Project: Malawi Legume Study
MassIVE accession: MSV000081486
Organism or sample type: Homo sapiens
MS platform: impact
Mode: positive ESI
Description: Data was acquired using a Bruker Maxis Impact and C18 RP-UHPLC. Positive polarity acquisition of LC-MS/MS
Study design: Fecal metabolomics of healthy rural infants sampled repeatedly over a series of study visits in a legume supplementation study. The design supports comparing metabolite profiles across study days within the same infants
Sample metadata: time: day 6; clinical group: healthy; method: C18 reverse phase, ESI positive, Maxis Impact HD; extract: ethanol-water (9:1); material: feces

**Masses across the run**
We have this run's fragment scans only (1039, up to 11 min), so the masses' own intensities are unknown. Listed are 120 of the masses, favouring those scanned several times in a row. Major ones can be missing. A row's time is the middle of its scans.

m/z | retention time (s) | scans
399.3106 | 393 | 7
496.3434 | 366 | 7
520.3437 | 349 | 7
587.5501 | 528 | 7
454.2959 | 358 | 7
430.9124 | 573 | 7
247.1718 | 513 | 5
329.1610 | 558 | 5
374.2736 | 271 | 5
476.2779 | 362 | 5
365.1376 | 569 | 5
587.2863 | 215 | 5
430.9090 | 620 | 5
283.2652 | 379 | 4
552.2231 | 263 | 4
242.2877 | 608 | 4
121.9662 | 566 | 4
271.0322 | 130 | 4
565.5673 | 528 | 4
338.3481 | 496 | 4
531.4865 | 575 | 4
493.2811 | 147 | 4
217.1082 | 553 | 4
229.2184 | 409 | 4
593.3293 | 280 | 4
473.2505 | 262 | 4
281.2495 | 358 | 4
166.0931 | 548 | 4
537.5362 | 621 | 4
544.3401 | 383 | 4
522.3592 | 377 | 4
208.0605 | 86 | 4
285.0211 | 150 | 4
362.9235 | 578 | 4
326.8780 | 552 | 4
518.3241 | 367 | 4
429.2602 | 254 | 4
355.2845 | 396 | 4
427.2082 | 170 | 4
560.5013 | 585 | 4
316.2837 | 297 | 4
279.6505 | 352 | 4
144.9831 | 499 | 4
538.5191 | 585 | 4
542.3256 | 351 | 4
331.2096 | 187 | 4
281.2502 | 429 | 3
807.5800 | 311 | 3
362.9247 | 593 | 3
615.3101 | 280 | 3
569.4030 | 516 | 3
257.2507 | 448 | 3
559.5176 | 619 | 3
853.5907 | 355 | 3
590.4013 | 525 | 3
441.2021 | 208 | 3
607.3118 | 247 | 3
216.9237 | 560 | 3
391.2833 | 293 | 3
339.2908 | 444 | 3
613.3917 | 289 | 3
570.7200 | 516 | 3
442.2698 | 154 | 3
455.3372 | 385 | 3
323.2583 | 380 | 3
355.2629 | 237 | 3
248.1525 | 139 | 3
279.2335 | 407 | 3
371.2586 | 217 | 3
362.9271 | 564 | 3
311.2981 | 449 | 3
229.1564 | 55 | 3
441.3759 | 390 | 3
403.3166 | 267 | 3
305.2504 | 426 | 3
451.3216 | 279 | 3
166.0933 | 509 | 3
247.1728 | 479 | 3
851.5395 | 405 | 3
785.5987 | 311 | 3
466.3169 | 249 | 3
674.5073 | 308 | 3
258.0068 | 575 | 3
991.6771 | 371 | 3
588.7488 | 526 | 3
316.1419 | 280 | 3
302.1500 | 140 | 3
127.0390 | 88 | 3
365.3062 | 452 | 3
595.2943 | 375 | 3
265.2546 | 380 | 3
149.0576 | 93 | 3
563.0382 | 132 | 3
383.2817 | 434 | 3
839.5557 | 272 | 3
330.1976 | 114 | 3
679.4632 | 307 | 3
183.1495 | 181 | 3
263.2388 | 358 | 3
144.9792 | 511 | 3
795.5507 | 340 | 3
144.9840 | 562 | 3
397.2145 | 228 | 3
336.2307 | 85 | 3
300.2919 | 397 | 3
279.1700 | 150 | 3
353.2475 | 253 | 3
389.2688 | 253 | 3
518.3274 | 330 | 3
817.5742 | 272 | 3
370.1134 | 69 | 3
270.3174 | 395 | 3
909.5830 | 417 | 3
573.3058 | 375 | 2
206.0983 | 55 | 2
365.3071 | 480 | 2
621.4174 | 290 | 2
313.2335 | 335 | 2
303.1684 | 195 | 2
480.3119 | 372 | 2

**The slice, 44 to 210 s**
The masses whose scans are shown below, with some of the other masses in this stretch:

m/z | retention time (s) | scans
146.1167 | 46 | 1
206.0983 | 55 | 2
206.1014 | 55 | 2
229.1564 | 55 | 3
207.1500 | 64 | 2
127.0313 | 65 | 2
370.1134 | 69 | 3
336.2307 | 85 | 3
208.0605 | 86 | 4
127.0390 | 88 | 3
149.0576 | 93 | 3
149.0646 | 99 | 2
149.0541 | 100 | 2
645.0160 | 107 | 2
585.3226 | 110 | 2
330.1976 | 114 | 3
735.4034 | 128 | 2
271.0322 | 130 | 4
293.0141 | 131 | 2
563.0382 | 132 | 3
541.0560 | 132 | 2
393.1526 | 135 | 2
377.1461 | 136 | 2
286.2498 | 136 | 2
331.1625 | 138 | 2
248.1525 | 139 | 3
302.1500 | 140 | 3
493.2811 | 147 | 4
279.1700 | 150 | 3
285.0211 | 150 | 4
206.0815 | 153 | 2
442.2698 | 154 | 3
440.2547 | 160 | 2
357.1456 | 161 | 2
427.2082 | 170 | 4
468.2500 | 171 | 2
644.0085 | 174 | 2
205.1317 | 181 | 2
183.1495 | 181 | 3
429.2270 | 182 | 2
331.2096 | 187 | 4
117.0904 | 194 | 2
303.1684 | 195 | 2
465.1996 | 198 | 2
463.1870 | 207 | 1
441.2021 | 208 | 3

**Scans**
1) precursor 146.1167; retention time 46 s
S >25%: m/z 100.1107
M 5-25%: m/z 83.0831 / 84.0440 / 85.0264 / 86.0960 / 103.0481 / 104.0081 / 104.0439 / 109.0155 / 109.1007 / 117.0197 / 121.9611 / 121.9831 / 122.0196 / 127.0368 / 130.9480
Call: Losses from the precursor: CH2O2 to 100.1107. Peaks explained: 86.0960 C5H12N+, 84.0440 C4H6NO+. Composition C7H16NO2+; not identified further.

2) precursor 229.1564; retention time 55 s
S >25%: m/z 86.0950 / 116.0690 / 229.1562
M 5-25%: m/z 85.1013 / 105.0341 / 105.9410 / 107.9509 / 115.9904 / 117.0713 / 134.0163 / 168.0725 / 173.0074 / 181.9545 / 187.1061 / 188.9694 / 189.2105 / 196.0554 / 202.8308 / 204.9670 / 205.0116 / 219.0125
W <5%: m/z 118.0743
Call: Tentative composition C11H21N2O3+. A better scan would help confirm this.

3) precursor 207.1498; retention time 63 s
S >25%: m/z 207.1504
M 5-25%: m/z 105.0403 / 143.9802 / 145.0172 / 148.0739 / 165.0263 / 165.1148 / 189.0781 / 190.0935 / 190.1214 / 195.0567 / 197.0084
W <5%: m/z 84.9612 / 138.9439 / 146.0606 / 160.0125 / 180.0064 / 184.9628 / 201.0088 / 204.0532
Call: Tentative composition C12H19N2O+. A better scan would help confirm this.

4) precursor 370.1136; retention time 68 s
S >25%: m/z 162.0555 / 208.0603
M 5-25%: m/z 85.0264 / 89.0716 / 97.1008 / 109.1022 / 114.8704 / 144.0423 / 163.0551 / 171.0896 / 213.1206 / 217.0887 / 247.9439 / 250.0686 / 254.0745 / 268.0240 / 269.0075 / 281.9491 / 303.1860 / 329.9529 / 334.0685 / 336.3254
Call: Losses from the precursor: C6H10O5 to 208.0603. Fragments with one fitting formula: 109.1022 C8H13+, 97.1008 C7H13+, 89.0716 C3H9N2O+.

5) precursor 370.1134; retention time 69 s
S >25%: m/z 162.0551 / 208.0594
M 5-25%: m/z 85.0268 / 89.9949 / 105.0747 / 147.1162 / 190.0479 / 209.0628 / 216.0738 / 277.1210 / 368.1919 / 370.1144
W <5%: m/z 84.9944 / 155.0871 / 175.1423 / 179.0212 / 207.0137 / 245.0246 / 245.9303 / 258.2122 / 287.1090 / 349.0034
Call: Losses from the precursor: C6H10O5 to 208.0594, C6H12O6 to 190.0479. Assigned ions: 208.0594 C10H10NO4+, 162.0551 C9H8NO2+. Tentative composition C16H20NO9+. (p = 0.63)

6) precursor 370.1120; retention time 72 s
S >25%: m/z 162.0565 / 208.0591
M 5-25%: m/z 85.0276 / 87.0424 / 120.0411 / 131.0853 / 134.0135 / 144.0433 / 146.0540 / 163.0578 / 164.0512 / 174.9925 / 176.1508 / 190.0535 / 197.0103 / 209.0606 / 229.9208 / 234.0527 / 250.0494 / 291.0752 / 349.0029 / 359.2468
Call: Losses from the precursor: C6H10O5 to 208.0591. Fragments with one fitting formula: 131.0853 C10H11+.

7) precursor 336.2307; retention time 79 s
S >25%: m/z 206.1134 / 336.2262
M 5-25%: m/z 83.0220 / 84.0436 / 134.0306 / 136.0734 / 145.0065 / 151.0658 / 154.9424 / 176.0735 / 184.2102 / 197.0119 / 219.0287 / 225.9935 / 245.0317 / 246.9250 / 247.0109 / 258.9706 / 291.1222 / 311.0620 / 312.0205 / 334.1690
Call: Tentative composition C18H30N3O3+. A better scan would help confirm this.

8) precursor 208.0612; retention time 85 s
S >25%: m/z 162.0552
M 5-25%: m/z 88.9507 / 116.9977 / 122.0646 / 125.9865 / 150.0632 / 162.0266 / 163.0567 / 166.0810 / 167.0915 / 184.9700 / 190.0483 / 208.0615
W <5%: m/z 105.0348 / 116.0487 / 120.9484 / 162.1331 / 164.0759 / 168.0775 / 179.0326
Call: Losses from the precursor: CH2O2 to 162.0552. C10H10NO4+; most likely C10H9NO4 as [M+H]+. No structure assigned. A better scan would help confirm this. (p = 0.88)

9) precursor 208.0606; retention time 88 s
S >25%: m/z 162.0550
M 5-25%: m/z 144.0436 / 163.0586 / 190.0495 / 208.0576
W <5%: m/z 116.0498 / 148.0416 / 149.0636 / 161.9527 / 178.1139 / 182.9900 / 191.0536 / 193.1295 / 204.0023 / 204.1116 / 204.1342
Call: Losses from the precursor: H2O to 190.0495, CH2O2 to 162.0550. C10H10NO4+; most likely C10H9NO4 as [M+H]+. No structure assigned. A better scan would help confirm this. (p = 0.89).
Candidates for C10H9NO4 [M+H]+, with the chance of each:
2-(6-hydroxy-2-oxo-1,3-dihydroindol-3-yl)acetic acid, O=C(O)CC1C(=O)Nc2cc(O)ccc21: 0.14
2-(5-hydroxy-2-oxo-1,3-dihydroindol-3-yl)acetic acid, O=C(O)CC1C(=O)Nc2ccc(O)cc21 (in silico): 0.05
none of these: 0.81

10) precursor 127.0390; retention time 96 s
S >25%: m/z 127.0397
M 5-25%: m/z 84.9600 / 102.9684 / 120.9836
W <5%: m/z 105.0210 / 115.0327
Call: Tentative composition C6H7O3+.

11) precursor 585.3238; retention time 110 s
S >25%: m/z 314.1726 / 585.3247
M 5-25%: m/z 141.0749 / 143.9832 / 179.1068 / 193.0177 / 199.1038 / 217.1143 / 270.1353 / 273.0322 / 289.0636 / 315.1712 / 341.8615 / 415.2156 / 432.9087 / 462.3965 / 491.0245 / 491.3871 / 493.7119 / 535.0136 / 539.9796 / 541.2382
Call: C26H45N6O9+; most likely C26H44N6O9 as [M+H]+. No structure assigned. (p = 0.90). Class: Polypeptides. A better scan would help confirm this.
Candidates for C26H44N6O9 [M+H]+, with the chance of each:
CC(N)C(=O)NC(C(=O)NC(C(=O)N1CCCC1C(=O)N1CCCC1C(=O)NC(C(=O)O)C(C)O)C(C)O)C(C)C (in silico): 0.14
none of these: 0.86

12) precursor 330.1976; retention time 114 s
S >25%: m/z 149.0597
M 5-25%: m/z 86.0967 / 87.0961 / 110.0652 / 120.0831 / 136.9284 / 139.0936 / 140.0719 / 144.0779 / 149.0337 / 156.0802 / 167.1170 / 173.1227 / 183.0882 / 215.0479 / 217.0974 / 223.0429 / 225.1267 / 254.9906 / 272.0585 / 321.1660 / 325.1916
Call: Fragments with one fitting formula: 140.0719 C7H10NO2+, 86.0967 C5H12N+. Commonly read as 86.0967 (leucine or isoleucine immonium), though other structures fit.

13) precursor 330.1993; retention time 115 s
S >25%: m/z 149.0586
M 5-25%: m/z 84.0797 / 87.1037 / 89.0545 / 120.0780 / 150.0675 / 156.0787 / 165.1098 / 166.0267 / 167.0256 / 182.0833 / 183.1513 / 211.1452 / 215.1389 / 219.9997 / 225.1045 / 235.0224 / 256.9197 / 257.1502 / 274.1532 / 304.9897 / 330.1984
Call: Fragments with one fitting formula: 84.0797 C5H10N+.

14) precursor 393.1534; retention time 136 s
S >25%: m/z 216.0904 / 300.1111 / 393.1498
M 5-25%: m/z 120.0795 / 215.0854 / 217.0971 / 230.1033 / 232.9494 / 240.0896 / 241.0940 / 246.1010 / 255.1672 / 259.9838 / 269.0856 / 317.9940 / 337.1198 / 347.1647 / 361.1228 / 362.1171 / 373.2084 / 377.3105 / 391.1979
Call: Tentative composition C16H21N6O6+. A better scan would help confirm this.

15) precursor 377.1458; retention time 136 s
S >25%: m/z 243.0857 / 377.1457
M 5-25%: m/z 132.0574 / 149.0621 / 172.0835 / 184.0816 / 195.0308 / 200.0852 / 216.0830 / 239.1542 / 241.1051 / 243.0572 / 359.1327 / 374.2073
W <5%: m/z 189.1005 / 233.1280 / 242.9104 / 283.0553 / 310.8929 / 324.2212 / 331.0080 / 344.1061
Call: Assigned product ions: 359.1327 C17H19N4O5+, 243.0857 C11H15O6+, 239.1542 C16H19N2+. Likely Riboflavin, Cc1cc2nc3c(=O)[nH]c(=O)nc-3n(CC(O)C(O)C(O)CO)c2cc1C (C17H20N4O6, [M+H]+). (p = 0.77). Class: Pteridines and derivatives.
Candidates for C17H20N4O6 [M+H]+, with the chance of each:
Riboflavin, Cc1cc2nc3c(=O)[nH]c(=O)nc-3n(CC(O)C(O)C(O)CO)c2cc1C: 0.77
Cc1cc2nc3[nH]c(=O)n(CC(O)C(O)C(O)CO)c(=O)c3nc2cc1C: 0.05
Cc1cc2nc(-c3nnco3)c(=O)n(CC(O)C(O)C(O)CO)c2cc1C: 0.04
Cc1ccc2c(nc3c(=O)[nH]c(=O)nc-3n2CC(O)C(O)C(O)CO)c1C: 0.03
none of these: 0.11

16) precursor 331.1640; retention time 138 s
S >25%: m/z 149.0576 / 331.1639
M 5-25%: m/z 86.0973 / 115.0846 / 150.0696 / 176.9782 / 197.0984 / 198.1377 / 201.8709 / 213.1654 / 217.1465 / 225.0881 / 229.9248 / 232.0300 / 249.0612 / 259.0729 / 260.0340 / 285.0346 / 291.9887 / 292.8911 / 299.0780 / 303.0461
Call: Tentative composition C18H23N2O4+. A better scan would help confirm this.

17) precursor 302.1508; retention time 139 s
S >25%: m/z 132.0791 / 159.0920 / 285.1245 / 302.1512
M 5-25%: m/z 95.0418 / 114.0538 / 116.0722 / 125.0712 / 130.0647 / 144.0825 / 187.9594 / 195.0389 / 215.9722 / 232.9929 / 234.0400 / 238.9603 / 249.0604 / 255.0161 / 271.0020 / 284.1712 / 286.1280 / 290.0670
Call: Losses from the precursor: NH3 to 285.1245. Fragment formulas: 285.1245 C16H17N2O3+, 159.0920 C10H11N2+. Tentatively trp-pro, NC(Cc1c[nH]c2ccccc12)C(=O)N1CCCC1C(=O)O or a related isomer (C16H19N3O3, [M+H]+). (p = 0.57).
Candidates for C16H19N3O3 [M+H]+, with the chance of each:
trp-pro, NC(Cc1c[nH]c2ccccc12)C(=O)N1CCCC1C(=O)O: 0.46
NC(Cc1cc2ccccc2[nH]1)C(=O)N1CCCC1C(=O)O: 0.04
none of these: 0.50

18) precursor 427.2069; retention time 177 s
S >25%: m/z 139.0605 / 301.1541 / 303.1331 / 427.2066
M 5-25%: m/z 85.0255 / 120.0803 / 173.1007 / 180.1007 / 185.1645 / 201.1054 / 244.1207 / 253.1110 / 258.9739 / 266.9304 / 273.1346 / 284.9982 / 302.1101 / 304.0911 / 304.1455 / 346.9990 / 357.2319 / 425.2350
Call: Not annotated.

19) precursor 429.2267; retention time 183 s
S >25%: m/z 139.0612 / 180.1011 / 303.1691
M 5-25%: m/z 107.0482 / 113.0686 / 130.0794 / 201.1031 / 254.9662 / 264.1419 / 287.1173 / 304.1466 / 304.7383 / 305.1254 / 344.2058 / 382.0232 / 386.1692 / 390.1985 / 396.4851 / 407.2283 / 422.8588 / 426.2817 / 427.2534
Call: Tentative composition C21H29N6O4+. A better scan would help confirm this. (p = 0.76)

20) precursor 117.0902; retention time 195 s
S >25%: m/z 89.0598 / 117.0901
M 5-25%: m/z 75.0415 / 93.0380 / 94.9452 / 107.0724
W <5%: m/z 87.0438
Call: Losses from the precursor: C2H4 to 89.0598. C6H13O2+; most likely C6H12O2 as [M+H]+. No structure assigned. A better scan would help confirm this. (p = 0.85).
Candidates for C6H12O2 [M+H]+, with the chance of each:
hexanoate, CCCCCC(=O)O: 0.19
2-Methylvaleric Acid, CCCC(C)C(=O)O: 0.09
ethyl butanoate, CCCC(=O)OCC: 0.09
Methyl pentanoate, CCCCC(=O)OC: 0.07
2-ethylbutyric acid, CCC(CC)C(=O)O: 0.06
none of these: 0.50

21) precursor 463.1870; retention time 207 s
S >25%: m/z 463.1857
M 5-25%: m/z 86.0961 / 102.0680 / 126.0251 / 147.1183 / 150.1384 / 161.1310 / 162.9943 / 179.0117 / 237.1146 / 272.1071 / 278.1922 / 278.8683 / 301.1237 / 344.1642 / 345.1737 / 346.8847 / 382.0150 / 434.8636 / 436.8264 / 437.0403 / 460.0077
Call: Tentative composition C24H28N2NaO6+. A better scan would help confirm this.

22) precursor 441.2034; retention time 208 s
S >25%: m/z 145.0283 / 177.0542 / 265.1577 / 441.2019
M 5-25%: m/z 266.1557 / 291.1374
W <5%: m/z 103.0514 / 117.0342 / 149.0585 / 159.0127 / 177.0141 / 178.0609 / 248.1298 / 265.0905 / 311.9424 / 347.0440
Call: Assigned ions: 291.1374 C20H19O2+, 266.1557 C18H20NO+, 265.1577 C19H21O+, 177.0542 C10H9O3+, 145.0283 C9H5O2+, 117.0342 C8H5O+. Formula C24H28N2O6, ion [M+H]+. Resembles Diferuloyl putrescine (c1cc(C=CC(=O)NCCCCNC(=O)C=Cc2ccc(O)c(OC)c2)cc(OC)c1O) but not peak for peak; possibly an isomer.

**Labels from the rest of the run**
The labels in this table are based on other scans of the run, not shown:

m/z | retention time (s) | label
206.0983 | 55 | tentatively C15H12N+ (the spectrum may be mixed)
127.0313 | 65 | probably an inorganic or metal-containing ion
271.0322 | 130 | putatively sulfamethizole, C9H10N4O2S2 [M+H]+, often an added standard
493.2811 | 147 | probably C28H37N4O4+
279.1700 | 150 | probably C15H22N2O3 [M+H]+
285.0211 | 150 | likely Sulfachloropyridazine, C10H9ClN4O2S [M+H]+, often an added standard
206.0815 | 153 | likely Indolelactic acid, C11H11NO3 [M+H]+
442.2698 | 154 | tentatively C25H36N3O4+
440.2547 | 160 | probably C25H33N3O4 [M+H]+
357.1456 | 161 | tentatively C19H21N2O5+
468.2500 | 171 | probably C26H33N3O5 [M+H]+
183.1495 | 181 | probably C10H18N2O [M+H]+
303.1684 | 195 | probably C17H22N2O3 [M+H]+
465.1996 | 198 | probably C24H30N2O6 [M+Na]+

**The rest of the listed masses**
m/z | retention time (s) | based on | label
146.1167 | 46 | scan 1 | probably C7H16NO2+
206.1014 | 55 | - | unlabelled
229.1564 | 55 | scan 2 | tentatively C11H21N2O3+
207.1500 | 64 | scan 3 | tentatively C12H19N2O+
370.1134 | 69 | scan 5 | tentatively C16H20NO9+
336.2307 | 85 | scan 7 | tentatively C18H30N3O3+
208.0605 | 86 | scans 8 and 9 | probably C10H9NO4 [M+H]+
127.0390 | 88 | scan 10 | tentatively C6H7O3+
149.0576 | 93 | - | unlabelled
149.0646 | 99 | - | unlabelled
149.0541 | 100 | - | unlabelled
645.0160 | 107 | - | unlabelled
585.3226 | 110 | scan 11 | probably C26H44N6O9 [M+H]+
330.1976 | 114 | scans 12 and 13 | unlabelled
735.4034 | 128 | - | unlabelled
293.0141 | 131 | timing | probably [M+Na]+ of the molecule that gives 271.0322 (putatively sulfamethizole), often an added standard
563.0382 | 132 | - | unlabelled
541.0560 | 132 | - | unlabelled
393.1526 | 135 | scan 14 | tentatively C16H21N6O6+
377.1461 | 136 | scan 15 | likely Riboflavin, C17H20N4O6 [M+H]+
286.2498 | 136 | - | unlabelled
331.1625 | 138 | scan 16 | tentatively C18H23N2O4+
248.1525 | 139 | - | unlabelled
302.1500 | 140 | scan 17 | tentatively trp-pro or an isomer, C16H19N3O3 [M+H]+
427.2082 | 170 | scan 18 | unlabelled
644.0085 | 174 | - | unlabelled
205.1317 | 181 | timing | probably [M+Na]+ of the molecule that gives 183.1495 (C10H18N2O)
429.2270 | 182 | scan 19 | tentatively C21H29N6O4+
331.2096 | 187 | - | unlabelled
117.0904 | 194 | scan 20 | probably C6H12O2 [M+H]+
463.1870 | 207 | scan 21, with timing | probably [M+Na]+ of the molecule that gives 441.2021 (tentatively Diferuloyl putrescine or an isomer)
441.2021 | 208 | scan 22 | tentatively Diferuloyl putrescine or an isomer, C24H28N2O6 [M+H]+

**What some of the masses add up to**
- At 130 s, 2 masses probably come from one molecule, putatively sulfamethizole (C9H10N4O2S2), often an added standard: 271.0322 [M+H]+ and 293.0141 [M+Na]+.
- At 181 s, 2 masses probably come from one molecule, C10H18N2O: 183.1495 [M+H]+ and 205.1317 [M+Na]+.
- At 208 s, 2 masses probably come from one molecule, tentatively Diferuloyl putrescine or an isomer (C24H28N2O6): 441.2021 [M+H]+ and 463.1870 [M+Na]+.